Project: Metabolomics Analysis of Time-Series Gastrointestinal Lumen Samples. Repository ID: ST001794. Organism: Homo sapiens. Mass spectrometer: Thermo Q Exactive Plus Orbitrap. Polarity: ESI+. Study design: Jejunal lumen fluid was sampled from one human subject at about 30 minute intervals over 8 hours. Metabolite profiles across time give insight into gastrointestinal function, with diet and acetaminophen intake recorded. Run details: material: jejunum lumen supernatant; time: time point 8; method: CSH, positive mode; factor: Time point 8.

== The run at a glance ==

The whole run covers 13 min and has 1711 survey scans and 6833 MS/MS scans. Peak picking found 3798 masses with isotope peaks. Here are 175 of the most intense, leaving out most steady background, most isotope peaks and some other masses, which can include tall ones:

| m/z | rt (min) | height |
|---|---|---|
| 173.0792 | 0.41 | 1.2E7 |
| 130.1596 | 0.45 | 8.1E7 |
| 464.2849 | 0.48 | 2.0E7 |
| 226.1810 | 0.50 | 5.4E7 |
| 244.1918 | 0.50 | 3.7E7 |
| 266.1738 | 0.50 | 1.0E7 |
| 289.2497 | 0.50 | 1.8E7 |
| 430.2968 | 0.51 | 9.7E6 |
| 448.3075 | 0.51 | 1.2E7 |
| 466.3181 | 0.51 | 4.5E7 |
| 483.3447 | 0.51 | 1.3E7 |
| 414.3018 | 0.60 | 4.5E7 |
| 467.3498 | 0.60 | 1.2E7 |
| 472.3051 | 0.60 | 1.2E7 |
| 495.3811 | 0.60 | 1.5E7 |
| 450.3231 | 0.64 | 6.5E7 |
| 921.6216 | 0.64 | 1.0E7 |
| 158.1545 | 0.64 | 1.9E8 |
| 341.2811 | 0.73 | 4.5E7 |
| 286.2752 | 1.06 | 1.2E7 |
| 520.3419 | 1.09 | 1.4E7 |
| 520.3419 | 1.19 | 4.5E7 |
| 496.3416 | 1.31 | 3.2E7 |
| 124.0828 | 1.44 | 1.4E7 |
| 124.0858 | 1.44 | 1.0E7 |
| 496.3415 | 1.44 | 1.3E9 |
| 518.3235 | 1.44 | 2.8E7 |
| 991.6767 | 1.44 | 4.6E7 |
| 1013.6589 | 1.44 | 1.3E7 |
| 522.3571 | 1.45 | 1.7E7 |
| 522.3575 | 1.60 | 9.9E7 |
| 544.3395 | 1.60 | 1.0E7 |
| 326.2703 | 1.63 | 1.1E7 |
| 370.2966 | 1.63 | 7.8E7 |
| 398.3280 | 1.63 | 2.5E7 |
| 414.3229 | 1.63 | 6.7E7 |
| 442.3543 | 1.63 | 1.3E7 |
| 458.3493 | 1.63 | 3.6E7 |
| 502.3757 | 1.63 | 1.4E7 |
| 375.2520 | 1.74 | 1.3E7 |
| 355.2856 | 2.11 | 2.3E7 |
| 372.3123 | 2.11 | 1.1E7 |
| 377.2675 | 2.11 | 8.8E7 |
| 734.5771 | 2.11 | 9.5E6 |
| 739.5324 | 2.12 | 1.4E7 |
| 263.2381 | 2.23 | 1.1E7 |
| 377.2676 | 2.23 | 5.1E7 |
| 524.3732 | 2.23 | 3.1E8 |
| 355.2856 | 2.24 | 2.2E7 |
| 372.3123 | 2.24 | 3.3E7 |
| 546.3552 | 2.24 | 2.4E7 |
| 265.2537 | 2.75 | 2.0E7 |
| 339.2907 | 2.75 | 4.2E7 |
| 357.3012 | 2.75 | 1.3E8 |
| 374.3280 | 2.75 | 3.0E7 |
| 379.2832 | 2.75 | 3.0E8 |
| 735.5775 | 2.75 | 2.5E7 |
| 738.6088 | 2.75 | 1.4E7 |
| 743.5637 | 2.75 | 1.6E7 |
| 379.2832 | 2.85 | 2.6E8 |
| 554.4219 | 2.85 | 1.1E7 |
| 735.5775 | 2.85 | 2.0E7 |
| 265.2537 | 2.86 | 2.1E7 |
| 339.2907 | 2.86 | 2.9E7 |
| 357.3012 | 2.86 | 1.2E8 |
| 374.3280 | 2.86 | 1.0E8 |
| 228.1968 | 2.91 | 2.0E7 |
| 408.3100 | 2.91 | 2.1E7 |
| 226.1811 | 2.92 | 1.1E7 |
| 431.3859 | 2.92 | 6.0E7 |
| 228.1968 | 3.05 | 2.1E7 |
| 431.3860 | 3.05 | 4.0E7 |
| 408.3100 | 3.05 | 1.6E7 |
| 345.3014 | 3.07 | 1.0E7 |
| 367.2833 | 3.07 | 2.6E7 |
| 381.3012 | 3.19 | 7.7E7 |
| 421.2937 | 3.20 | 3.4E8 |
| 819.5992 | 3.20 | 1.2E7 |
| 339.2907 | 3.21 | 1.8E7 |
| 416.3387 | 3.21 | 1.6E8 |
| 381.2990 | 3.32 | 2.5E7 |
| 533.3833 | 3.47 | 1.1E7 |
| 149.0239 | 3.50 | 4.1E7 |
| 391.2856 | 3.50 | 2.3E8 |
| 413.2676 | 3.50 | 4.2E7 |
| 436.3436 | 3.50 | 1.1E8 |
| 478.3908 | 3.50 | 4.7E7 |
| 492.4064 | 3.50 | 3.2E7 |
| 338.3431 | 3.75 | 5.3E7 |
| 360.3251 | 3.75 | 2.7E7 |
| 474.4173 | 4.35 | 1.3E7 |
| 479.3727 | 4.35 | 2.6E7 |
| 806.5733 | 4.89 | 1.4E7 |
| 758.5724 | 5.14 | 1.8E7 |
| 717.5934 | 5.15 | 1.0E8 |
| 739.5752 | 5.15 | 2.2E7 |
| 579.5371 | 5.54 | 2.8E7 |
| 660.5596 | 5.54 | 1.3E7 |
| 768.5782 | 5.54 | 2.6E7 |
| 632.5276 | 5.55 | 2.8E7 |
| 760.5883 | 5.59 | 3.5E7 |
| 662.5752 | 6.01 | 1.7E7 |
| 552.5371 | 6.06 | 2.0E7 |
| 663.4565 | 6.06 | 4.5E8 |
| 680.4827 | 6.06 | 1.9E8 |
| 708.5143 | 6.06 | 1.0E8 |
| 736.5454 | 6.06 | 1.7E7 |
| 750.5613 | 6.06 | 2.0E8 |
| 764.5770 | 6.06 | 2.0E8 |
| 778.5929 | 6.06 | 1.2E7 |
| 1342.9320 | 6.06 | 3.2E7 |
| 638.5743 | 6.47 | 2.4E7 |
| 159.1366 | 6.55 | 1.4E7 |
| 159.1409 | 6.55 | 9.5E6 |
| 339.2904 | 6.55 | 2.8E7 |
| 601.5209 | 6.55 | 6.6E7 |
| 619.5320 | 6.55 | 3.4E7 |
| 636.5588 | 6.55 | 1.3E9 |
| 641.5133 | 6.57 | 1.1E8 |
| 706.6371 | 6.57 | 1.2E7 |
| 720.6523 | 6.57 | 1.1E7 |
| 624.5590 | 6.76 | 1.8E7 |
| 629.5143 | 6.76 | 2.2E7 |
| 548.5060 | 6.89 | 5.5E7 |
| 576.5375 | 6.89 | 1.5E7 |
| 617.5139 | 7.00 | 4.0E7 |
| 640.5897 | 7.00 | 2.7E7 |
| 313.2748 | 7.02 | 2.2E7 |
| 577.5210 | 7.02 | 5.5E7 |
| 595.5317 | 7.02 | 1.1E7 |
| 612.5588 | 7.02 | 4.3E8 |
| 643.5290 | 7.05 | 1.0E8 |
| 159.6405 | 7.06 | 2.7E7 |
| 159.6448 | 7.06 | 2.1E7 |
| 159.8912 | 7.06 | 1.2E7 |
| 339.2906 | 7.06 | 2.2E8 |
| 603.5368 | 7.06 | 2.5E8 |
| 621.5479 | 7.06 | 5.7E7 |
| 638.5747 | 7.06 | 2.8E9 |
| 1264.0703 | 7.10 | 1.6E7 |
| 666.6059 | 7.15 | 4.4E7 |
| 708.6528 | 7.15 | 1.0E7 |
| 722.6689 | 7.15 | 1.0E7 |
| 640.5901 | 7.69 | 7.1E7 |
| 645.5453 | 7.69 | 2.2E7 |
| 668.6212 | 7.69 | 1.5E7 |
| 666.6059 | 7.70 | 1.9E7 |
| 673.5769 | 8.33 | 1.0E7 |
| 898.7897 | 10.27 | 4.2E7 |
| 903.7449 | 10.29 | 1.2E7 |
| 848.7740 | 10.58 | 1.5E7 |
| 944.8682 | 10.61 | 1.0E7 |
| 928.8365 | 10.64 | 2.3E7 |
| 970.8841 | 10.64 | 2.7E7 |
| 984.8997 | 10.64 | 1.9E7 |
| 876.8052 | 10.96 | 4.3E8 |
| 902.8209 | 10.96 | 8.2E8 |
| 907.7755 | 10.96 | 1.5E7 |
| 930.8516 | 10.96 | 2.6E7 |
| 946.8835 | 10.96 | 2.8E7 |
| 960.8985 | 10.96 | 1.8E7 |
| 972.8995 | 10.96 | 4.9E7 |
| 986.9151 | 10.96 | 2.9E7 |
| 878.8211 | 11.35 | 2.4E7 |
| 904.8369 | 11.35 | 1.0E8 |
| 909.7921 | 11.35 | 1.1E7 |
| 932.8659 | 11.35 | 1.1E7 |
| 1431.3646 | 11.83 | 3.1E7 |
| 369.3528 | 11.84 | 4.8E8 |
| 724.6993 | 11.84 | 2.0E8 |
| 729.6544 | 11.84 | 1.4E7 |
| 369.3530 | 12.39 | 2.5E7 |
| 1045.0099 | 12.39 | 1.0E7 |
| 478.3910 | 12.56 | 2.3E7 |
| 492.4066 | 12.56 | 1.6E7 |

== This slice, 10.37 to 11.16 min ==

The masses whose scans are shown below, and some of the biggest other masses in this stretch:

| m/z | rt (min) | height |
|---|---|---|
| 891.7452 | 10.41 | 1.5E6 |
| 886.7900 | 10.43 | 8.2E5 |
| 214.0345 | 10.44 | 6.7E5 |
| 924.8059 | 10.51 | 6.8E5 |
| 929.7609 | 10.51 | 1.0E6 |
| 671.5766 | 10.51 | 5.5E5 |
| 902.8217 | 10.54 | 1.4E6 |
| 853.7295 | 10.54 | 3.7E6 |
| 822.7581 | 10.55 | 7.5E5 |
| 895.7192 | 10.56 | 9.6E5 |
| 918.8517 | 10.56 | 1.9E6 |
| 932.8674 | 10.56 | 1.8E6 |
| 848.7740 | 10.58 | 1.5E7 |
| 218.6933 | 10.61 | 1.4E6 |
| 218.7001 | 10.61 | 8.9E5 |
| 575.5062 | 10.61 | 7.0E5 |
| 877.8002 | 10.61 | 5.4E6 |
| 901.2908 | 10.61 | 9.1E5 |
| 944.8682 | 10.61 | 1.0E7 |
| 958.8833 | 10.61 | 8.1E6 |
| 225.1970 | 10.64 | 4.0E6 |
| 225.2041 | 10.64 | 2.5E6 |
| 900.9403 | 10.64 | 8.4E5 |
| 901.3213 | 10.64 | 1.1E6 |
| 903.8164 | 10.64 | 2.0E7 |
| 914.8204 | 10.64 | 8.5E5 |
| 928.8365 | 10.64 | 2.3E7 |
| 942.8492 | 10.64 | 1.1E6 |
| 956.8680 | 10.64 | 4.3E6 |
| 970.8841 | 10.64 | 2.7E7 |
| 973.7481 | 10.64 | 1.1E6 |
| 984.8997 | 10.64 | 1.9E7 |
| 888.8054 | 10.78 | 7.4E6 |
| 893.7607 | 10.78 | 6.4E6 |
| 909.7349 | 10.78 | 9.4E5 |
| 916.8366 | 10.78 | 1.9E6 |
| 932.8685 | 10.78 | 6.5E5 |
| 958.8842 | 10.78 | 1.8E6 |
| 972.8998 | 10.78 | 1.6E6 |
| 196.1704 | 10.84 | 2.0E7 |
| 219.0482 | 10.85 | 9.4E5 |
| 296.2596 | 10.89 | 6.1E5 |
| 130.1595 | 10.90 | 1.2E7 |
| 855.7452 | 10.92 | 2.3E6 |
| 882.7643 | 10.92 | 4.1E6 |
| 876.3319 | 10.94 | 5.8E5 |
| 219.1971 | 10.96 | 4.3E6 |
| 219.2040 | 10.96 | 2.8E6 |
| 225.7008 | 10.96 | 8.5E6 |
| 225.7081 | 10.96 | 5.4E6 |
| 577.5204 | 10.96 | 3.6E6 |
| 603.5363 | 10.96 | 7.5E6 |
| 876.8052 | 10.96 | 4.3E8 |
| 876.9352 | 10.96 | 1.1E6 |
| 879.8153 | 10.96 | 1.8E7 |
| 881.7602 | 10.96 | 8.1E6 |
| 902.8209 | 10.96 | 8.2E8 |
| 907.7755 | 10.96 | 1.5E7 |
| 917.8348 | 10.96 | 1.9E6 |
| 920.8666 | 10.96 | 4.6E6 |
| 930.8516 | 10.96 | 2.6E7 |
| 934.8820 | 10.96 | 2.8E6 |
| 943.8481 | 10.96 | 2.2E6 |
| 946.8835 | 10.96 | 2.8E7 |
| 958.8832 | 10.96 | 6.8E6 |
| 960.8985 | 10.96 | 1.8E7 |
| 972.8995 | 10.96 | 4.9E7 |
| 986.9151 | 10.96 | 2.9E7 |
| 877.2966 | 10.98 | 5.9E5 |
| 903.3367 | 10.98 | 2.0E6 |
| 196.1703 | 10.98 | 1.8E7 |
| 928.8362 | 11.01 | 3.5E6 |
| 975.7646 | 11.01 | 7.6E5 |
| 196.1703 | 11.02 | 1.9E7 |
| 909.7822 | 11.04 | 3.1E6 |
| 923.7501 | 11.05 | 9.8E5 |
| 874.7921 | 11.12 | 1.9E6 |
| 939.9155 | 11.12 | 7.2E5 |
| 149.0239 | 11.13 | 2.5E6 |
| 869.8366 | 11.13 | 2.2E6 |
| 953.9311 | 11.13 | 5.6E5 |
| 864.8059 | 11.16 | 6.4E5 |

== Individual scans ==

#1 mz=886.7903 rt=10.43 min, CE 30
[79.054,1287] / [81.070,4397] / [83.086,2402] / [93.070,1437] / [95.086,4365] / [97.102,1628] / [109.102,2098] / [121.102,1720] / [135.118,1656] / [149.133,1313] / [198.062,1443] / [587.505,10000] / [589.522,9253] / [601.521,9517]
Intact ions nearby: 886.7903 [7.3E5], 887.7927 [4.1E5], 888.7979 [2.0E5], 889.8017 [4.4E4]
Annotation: Peaks explained: 601.521 C39H69O4+, 587.505 C38H67O4+. triacylglycerol; TG 53:4; C56H100O6; [M+NH4]+.

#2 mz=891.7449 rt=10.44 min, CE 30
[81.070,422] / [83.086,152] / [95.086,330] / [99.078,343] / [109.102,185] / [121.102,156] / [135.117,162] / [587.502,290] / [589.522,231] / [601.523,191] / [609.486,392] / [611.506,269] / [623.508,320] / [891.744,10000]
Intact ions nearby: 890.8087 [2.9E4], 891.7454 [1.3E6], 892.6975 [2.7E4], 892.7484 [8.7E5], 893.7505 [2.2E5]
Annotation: Appears at about the same time as scan 1, and the two masses fit one molecule, C56H100O6, as [M+NH4]+ there and [M+Na]+ here. That would make the ion C56H100NaO6+.

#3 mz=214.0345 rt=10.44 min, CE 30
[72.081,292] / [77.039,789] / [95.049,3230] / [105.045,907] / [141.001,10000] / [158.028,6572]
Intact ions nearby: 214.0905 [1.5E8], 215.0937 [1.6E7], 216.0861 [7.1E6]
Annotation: Not annotated. The spectrum may be mixed.

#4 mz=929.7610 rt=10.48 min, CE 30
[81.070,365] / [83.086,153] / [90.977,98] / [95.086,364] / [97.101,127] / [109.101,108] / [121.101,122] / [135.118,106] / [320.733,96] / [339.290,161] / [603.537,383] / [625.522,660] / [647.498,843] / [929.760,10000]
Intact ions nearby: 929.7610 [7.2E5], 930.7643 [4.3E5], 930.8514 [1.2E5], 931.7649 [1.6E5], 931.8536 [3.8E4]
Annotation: Fragments: 625.522 C41H69O4+, 603.537 C39H71O4+. Ion formula C59H102NaO6+; adduct and structure open. (p = 0.93)

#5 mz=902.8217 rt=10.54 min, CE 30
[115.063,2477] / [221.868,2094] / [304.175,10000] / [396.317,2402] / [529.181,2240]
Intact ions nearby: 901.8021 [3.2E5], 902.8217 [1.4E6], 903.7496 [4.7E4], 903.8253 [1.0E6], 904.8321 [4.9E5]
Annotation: Best ion formula, uncertain: C57H108NO6+.

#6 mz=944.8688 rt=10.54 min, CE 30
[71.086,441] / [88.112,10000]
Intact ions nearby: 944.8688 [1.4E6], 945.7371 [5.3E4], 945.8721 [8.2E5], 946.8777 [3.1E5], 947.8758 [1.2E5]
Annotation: Best ion formula, uncertain: C60H114NO6+. (p = 0.87)

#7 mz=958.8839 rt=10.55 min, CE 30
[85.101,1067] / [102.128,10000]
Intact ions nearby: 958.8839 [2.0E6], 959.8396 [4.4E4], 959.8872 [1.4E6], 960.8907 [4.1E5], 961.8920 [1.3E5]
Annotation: Best ion formula, uncertain: C61H116NO6+. (p = 0.83)

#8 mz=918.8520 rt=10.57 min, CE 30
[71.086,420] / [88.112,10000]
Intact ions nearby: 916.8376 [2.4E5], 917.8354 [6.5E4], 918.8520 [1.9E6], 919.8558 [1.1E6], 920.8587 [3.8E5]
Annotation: Best ion formula, uncertain: C58H112NO6+. (p = 0.82)

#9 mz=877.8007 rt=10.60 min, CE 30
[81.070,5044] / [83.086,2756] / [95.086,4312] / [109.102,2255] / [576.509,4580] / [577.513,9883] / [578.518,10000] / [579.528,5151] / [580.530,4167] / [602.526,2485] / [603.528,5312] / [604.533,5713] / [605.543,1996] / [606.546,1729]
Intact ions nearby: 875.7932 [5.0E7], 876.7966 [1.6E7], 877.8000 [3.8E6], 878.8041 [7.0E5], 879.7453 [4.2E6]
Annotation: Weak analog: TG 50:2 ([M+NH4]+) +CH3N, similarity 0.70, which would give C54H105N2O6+. Fragments with one fitting formula: 109.102 C8H13+, 95.086 C7H11+, 83.086 C6H11+, 81.070 C6H9+.

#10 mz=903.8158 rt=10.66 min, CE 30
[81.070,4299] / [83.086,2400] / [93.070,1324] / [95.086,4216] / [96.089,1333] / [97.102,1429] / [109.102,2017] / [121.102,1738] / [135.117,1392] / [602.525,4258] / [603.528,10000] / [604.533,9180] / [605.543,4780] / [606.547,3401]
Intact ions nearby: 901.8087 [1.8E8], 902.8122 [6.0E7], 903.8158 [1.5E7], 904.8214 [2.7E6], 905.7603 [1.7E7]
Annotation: Fragments with one fitting formula: 121.102 C9H13+, 109.102 C8H13+, 95.086 C7H11+, 83.086 C6H11+, 81.070 C6H9+.

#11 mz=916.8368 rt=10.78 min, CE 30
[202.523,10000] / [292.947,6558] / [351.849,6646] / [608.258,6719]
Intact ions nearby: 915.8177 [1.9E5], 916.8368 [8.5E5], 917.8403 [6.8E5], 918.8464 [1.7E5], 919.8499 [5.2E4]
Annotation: Best ion formula, uncertain: C58H110NO6+. Much of the strong signal is not assigned to this ion.

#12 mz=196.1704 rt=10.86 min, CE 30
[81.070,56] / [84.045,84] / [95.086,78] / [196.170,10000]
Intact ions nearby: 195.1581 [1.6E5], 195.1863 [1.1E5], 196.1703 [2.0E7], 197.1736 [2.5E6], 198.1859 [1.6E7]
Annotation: Peaks explained: 95.086 C7H11+, 84.045 C4H6NO+, 81.070 C6H9+. Ion formula C12H22NO+; adduct and structure open. (p = 1.00)

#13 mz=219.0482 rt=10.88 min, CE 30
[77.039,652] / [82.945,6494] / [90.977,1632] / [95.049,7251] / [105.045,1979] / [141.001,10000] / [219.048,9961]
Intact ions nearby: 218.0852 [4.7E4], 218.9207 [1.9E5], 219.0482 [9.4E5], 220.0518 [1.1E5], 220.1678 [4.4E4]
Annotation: Fragment formulas: 141.001 C6H5O2S+, 95.049 C6H7O+, 77.039 C6H5+. C12H10O2S, seen as [M+H]+; assigned to Diphenylsulfone, O=S(=O)(c1ccccc1)c1ccccc1. (p = 0.91).
Possible structures for C12H10O2S [M+H]+ (probability): Diphenylsulfone, O=S(=O)(c1ccccc1)c1ccccc1, p=0.91; not listed, p=0.09

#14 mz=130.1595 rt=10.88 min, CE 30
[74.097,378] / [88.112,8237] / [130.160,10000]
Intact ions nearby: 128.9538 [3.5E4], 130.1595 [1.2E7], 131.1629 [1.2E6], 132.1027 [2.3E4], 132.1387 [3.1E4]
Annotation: Fragments: 88.112 C5H14N+, 74.097 C4H12N+. Ion formula C8H20N+; adduct and structure open. (p = 1.00)

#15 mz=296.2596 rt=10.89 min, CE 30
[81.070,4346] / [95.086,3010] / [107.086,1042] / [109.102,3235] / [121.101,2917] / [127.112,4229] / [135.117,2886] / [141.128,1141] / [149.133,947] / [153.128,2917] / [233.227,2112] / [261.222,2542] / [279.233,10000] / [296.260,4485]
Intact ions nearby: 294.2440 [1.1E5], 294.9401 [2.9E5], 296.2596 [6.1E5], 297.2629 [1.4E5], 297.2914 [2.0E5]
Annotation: Assigned product ions: 279.233 C18H31O2+, 127.112 C8H15O+, 81.070 C6H9+. Ion formula C18H34NO2+; adduct and structure open. (p = 0.98)

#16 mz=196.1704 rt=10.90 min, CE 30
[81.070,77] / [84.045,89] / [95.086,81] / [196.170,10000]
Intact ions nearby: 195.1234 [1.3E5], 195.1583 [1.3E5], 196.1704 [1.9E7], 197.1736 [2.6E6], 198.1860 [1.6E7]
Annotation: Peaks explained: 95.086 C7H11+, 84.045 C4H6NO+. Ion formula C12H22NO+; adduct and structure open. (p = 1.00)

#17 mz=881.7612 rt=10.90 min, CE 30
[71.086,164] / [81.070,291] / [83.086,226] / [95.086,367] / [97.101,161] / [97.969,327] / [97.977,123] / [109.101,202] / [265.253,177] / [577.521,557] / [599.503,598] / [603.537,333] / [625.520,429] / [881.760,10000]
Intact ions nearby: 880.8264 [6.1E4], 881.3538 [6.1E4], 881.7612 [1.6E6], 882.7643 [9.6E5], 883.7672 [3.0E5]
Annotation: Peaks explained: 599.503 C37H68NaO4+, 577.521 C37H69O4+. Likely formula C55H102O6 ([M+Na]+, ion C55H102NaO6+). (p = 0.92)

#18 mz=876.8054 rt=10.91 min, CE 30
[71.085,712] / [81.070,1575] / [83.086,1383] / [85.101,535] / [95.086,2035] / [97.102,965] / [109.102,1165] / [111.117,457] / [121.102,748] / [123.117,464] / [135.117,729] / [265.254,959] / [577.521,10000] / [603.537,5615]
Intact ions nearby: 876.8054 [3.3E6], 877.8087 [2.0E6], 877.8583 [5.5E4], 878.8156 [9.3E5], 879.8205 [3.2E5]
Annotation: Elutes with scan 17, and the two masses fit one molecule, C55H102O6, as [M+Na]+ there and [M+NH4]+ here. Level 3: TG 52:2 | C55H102O6 | [M+NH4]+.

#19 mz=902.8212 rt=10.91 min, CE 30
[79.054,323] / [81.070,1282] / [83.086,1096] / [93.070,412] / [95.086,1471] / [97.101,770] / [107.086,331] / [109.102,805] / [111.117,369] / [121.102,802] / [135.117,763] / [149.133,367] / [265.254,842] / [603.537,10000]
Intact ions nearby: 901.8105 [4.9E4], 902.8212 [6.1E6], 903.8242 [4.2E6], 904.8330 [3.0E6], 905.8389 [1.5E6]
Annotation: Fragments: 603.537 C39H71O4+, 265.254 C18H33O+, 109.102 C8H13+, 95.086 C7H11+, 83.086 C6H11+, 81.070 C6H9+. triacylglycerol; TG 54:3; C57H104O6; [M+NH4]+.

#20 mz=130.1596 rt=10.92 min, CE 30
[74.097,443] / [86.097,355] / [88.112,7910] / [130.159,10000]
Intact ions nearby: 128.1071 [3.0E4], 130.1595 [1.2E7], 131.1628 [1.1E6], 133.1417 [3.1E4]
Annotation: Assigned ions: 88.112 C5H14N+, 74.097 C4H12N+. Ion formula C8H20N+; adduct and structure open. (p = 1.00) Likely class: Organonitrogen compounds.

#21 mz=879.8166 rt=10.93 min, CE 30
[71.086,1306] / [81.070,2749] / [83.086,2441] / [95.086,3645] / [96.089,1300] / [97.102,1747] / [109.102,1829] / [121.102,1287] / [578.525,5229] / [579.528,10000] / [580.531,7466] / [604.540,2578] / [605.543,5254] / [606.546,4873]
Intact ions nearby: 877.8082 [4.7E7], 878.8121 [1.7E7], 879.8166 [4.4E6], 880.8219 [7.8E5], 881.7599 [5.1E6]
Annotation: Fragments with one fitting formula: 109.102 C8H13+, 97.102 C7H13+, 95.086 C7H11+, 83.086 C6H11+, 81.070 C6H9+.

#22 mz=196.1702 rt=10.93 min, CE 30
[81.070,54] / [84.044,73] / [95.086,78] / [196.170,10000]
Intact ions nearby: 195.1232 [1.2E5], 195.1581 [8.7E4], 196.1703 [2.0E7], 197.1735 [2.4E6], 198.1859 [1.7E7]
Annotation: Fragment formulas: 95.086 C7H11+, 84.044 C4H6NO+, 81.070 C6H9+. Ion formula C12H22NO+; adduct and structure open. (p = 1.00)

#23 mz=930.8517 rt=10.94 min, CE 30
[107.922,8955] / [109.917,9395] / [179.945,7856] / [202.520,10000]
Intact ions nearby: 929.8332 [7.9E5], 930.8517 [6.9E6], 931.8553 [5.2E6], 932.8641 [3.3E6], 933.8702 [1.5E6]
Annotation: Best ion formula, uncertain: C59H112NO6+. A better scan would help confirm this. Much of the strong signal is not assigned to this ion.

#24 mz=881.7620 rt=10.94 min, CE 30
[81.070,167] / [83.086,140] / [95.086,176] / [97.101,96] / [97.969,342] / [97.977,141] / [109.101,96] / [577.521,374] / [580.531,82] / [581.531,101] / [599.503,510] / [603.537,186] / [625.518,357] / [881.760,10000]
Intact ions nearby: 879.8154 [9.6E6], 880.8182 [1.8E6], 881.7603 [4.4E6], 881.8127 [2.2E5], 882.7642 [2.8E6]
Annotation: Elutes with scan 18, and the two masses fit one molecule, C55H102O6, as [M+NH4]+ there and [M+Na]+ here. The ion is then C55H102NaO6+.

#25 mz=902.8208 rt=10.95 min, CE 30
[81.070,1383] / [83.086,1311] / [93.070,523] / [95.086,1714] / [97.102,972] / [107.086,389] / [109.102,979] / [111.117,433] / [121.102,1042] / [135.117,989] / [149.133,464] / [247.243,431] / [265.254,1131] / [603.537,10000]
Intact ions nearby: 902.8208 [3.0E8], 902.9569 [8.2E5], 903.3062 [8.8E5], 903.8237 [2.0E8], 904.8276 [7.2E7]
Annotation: Fragment formulas: 603.537 C39H71O4+, 265.254 C18H33O+, 121.102 C9H13+, 95.086 C7H11+, 83.086 C6H11+, 81.070 C6H9+. Lipid: TG 54:3 (C57H104O6, [M+NH4]+).

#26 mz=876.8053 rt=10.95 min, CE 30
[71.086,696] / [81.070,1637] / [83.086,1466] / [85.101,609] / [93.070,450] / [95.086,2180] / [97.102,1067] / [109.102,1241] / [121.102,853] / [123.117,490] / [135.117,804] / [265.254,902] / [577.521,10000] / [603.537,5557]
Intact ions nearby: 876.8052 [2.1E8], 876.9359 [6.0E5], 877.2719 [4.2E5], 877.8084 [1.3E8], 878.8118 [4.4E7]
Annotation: Comes out with scan 17, and together they fit one molecule, C55H102O6, as [M+Na]+ there and [M+NH4]+ here. Assigned product ions: 603.537 C39H71O4+, 577.521 C37H69O4+. triacylglycerol; TG 52:2; C55H102O6; [M+NH4]+.

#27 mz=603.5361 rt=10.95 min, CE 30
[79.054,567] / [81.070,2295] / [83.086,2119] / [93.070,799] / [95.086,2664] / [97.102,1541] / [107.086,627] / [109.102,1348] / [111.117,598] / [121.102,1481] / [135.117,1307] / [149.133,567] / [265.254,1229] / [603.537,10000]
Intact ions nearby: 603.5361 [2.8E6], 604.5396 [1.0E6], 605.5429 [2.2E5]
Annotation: Comes out with scan 18, which has this ion among its fragments, so it may be a piece formed before the scan. Without that clue: Peaks explained: 95.086 C7H11+, 81.070 C6H9+. Ion formula C39H71O4+; adduct and structure open. (p = 1.00)

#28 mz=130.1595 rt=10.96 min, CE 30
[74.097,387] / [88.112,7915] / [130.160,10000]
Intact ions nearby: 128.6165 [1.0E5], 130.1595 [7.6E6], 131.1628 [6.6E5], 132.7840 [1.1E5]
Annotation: Peaks explained: 88.112 C5H14N+, 74.097 C4H12N+. Ion formula C8H20N+; adduct and structure open. (p = 1.00) Likely class: Organonitrogen compounds.

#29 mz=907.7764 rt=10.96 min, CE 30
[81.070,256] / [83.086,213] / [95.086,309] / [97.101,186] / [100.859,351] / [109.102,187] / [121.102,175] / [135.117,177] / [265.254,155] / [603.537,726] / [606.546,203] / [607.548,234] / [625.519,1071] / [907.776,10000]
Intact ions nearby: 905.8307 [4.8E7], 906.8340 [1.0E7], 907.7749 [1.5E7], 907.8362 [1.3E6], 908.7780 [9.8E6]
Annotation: Appears at about the same time as scan 19, and together they fit one molecule, C57H104O6, as [M+NH4]+ there and [M+Na]+ here. So this ion is probably C57H104NaO6+.

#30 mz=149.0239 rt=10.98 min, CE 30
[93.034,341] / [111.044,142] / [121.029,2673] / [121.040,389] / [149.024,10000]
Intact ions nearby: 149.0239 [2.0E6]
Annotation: Assigned product ions: 121.029 C7H5O2+, 93.034 C6H5O+. Ion formula C8H5O3+; adduct and structure open. (p = 1.00)

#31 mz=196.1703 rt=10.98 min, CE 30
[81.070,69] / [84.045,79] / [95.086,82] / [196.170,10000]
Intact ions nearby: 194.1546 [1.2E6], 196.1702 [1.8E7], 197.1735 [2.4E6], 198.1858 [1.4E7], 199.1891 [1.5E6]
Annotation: Ion formula C12H22NO+; adduct and structure open. (p = 1.00)

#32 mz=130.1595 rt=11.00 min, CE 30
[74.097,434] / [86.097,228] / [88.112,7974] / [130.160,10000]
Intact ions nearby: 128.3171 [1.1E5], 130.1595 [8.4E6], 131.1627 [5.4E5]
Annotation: Assigned product ions: 88.112 C5H14N+, 74.097 C4H12N+. Ion formula C8H20N+; adduct and structure open. (p = 1.00)

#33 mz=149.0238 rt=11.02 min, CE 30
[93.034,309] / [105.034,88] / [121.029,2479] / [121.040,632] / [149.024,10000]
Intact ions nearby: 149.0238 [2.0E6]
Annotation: Peaks explained: 121.029 C7H5O2+, 93.034 C6H5O+. Ion formula C8H5O3+; adduct and structure open. Possibly formed in the source. (p = 1.00)

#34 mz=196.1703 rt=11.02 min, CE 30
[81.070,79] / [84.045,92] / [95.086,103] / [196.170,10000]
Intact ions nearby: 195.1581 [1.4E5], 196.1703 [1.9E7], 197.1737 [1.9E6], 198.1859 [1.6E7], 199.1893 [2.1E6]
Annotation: Peaks explained: 95.086 C7H11+, 84.045 C4H6NO+, 81.070 C6H9+. Ion formula C12H22NO+; adduct and structure open. (p = 1.00)

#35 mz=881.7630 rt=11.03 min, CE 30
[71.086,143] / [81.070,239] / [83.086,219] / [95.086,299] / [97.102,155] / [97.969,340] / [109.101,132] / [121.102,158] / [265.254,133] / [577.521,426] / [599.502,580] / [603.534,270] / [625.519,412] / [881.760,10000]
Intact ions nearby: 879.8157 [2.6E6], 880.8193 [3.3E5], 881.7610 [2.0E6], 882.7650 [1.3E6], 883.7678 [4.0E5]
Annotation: Appears at about the same time as scan 18, and together they fit one molecule, C55H102O6, as [M+NH4]+ there and [M+Na]+ here. So this ion is probably C55H102NaO6+.

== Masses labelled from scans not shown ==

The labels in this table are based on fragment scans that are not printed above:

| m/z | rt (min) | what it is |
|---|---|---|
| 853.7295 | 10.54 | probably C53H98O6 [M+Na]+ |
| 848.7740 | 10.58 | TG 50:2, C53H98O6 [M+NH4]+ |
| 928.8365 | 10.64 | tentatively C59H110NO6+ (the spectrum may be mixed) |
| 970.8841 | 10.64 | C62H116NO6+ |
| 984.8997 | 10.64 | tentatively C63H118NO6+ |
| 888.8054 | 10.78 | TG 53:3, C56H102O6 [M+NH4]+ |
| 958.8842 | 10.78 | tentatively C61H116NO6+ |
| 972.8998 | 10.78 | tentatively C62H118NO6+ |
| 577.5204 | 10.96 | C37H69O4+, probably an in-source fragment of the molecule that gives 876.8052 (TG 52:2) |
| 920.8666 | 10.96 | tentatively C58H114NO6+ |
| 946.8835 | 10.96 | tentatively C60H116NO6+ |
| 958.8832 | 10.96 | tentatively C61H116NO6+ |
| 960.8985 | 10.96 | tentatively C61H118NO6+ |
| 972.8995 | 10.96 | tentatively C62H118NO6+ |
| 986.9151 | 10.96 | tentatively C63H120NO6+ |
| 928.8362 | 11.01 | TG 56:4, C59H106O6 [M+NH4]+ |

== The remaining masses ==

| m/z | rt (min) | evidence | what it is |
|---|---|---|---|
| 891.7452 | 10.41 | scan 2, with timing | probably [M+Na]+ of the molecule that gives 886.7900 (TG 53:4) |
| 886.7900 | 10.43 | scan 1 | TG 53:4, C56H100O6 [M+NH4]+ |
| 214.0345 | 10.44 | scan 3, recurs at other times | unknown (perhaps background, or a peak's tail) |
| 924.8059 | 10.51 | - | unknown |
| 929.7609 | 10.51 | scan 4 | C59H102NaO6+ |
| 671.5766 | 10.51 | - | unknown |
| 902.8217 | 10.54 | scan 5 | tentatively C57H108NO6+ |
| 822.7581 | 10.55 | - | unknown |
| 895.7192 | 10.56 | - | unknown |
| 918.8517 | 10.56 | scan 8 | tentatively C58H112NO6+ |
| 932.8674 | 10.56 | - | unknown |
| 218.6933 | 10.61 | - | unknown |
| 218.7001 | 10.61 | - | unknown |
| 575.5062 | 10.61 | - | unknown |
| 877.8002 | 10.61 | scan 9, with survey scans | probably an isotope peak of 874.7899 |
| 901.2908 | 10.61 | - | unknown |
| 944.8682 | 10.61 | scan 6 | tentatively C60H114NO6+ |
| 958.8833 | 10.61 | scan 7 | tentatively C61H116NO6+ |
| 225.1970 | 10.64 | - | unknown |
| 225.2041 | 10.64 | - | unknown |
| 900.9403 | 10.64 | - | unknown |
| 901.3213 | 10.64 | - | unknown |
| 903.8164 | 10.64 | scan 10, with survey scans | probably an isotope peak of 900.8056 |
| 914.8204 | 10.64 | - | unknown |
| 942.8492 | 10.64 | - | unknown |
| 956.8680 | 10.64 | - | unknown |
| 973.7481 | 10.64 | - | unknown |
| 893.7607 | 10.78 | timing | probably [M+Na]+ of the molecule that gives 888.8054 (TG 53:3) |
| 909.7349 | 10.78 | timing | probably [M+K]+ of the molecule that gives 888.8054 (TG 53:3) |
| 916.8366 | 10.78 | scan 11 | tentatively C58H110NO6+ (the spectrum may be mixed) |
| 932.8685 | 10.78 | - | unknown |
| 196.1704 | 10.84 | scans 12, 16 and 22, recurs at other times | C12H22NO+ (perhaps background, or a peak's tail) |
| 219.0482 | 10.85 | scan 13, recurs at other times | Diphenylsulfone, C12H10O2S [M+H]+, usually a lab contaminant (perhaps background, or a peak's tail) |
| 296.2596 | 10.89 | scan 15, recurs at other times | C18H34NO2+ (perhaps background, or a peak's tail) |
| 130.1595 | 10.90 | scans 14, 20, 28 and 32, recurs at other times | C8H20N+ (perhaps background, or a peak's tail) |
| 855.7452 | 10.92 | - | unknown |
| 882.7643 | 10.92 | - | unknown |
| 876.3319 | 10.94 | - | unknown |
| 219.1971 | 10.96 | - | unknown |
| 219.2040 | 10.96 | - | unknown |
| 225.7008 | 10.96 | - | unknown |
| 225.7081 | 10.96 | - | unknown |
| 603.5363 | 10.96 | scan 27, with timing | C39H71O4+, probably an in-source fragment of the molecule that gives 902.8209 (TG 54:3) |
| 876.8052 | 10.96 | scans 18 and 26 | TG 52:2, C55H102O6 [M+NH4]+ |
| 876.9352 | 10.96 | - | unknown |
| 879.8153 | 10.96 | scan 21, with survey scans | probably an isotope peak of 876.8052 |
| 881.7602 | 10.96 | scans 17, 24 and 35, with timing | probably [M+Na]+ of the molecule that gives 876.8052 (TG 52:2) |
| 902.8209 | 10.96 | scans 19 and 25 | TG 54:3, C57H104O6 [M+NH4]+ |
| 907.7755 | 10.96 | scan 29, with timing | probably [M+Na]+ of the molecule that gives 902.8209 (TG 54:3) |
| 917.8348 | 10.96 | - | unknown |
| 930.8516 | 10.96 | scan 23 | tentatively C59H112NO6+ (the spectrum may be mixed) |
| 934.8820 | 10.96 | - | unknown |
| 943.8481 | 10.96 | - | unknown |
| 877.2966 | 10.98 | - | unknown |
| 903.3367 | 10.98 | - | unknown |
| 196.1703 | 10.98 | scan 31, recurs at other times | C12H22NO+ (perhaps background, or a peak's tail) |
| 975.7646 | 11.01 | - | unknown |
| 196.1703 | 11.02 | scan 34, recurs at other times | C12H22NO+ (perhaps background, or a peak's tail) |
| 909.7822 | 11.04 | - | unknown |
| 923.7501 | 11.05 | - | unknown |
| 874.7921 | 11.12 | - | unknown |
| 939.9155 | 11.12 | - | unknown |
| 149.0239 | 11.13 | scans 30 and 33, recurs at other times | C8H5O3+ (perhaps background, or a peak's tail) |
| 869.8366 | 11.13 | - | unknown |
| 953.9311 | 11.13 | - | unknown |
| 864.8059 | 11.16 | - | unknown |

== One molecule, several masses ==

- At 10.43 min, 2 masses probably come from one molecule, TG 53:4 (C56H100O6): 886.7900 [M+NH4]+ and 891.7452 [M+Na]+.
- At 10.78 min, 3 masses probably come from one molecule, TG 53:3 (C56H102O6): 888.8054 [M+NH4]+, 893.7607 [M+Na]+ and 909.7349 [M+K]+.
- At 10.96 min, 3 masses probably come from one molecule, TG 54:3 (C57H104O6): 902.8209 [M+NH4]+, 907.7755 [M+Na]+ and 603.5363 fragment.
- At 10.96 min, 3 masses probably come from one molecule, TG 52:2 (C55H102O6): 876.8052 [M+NH4]+, 881.7602 [M+Na]+ and 577.5204 fragment.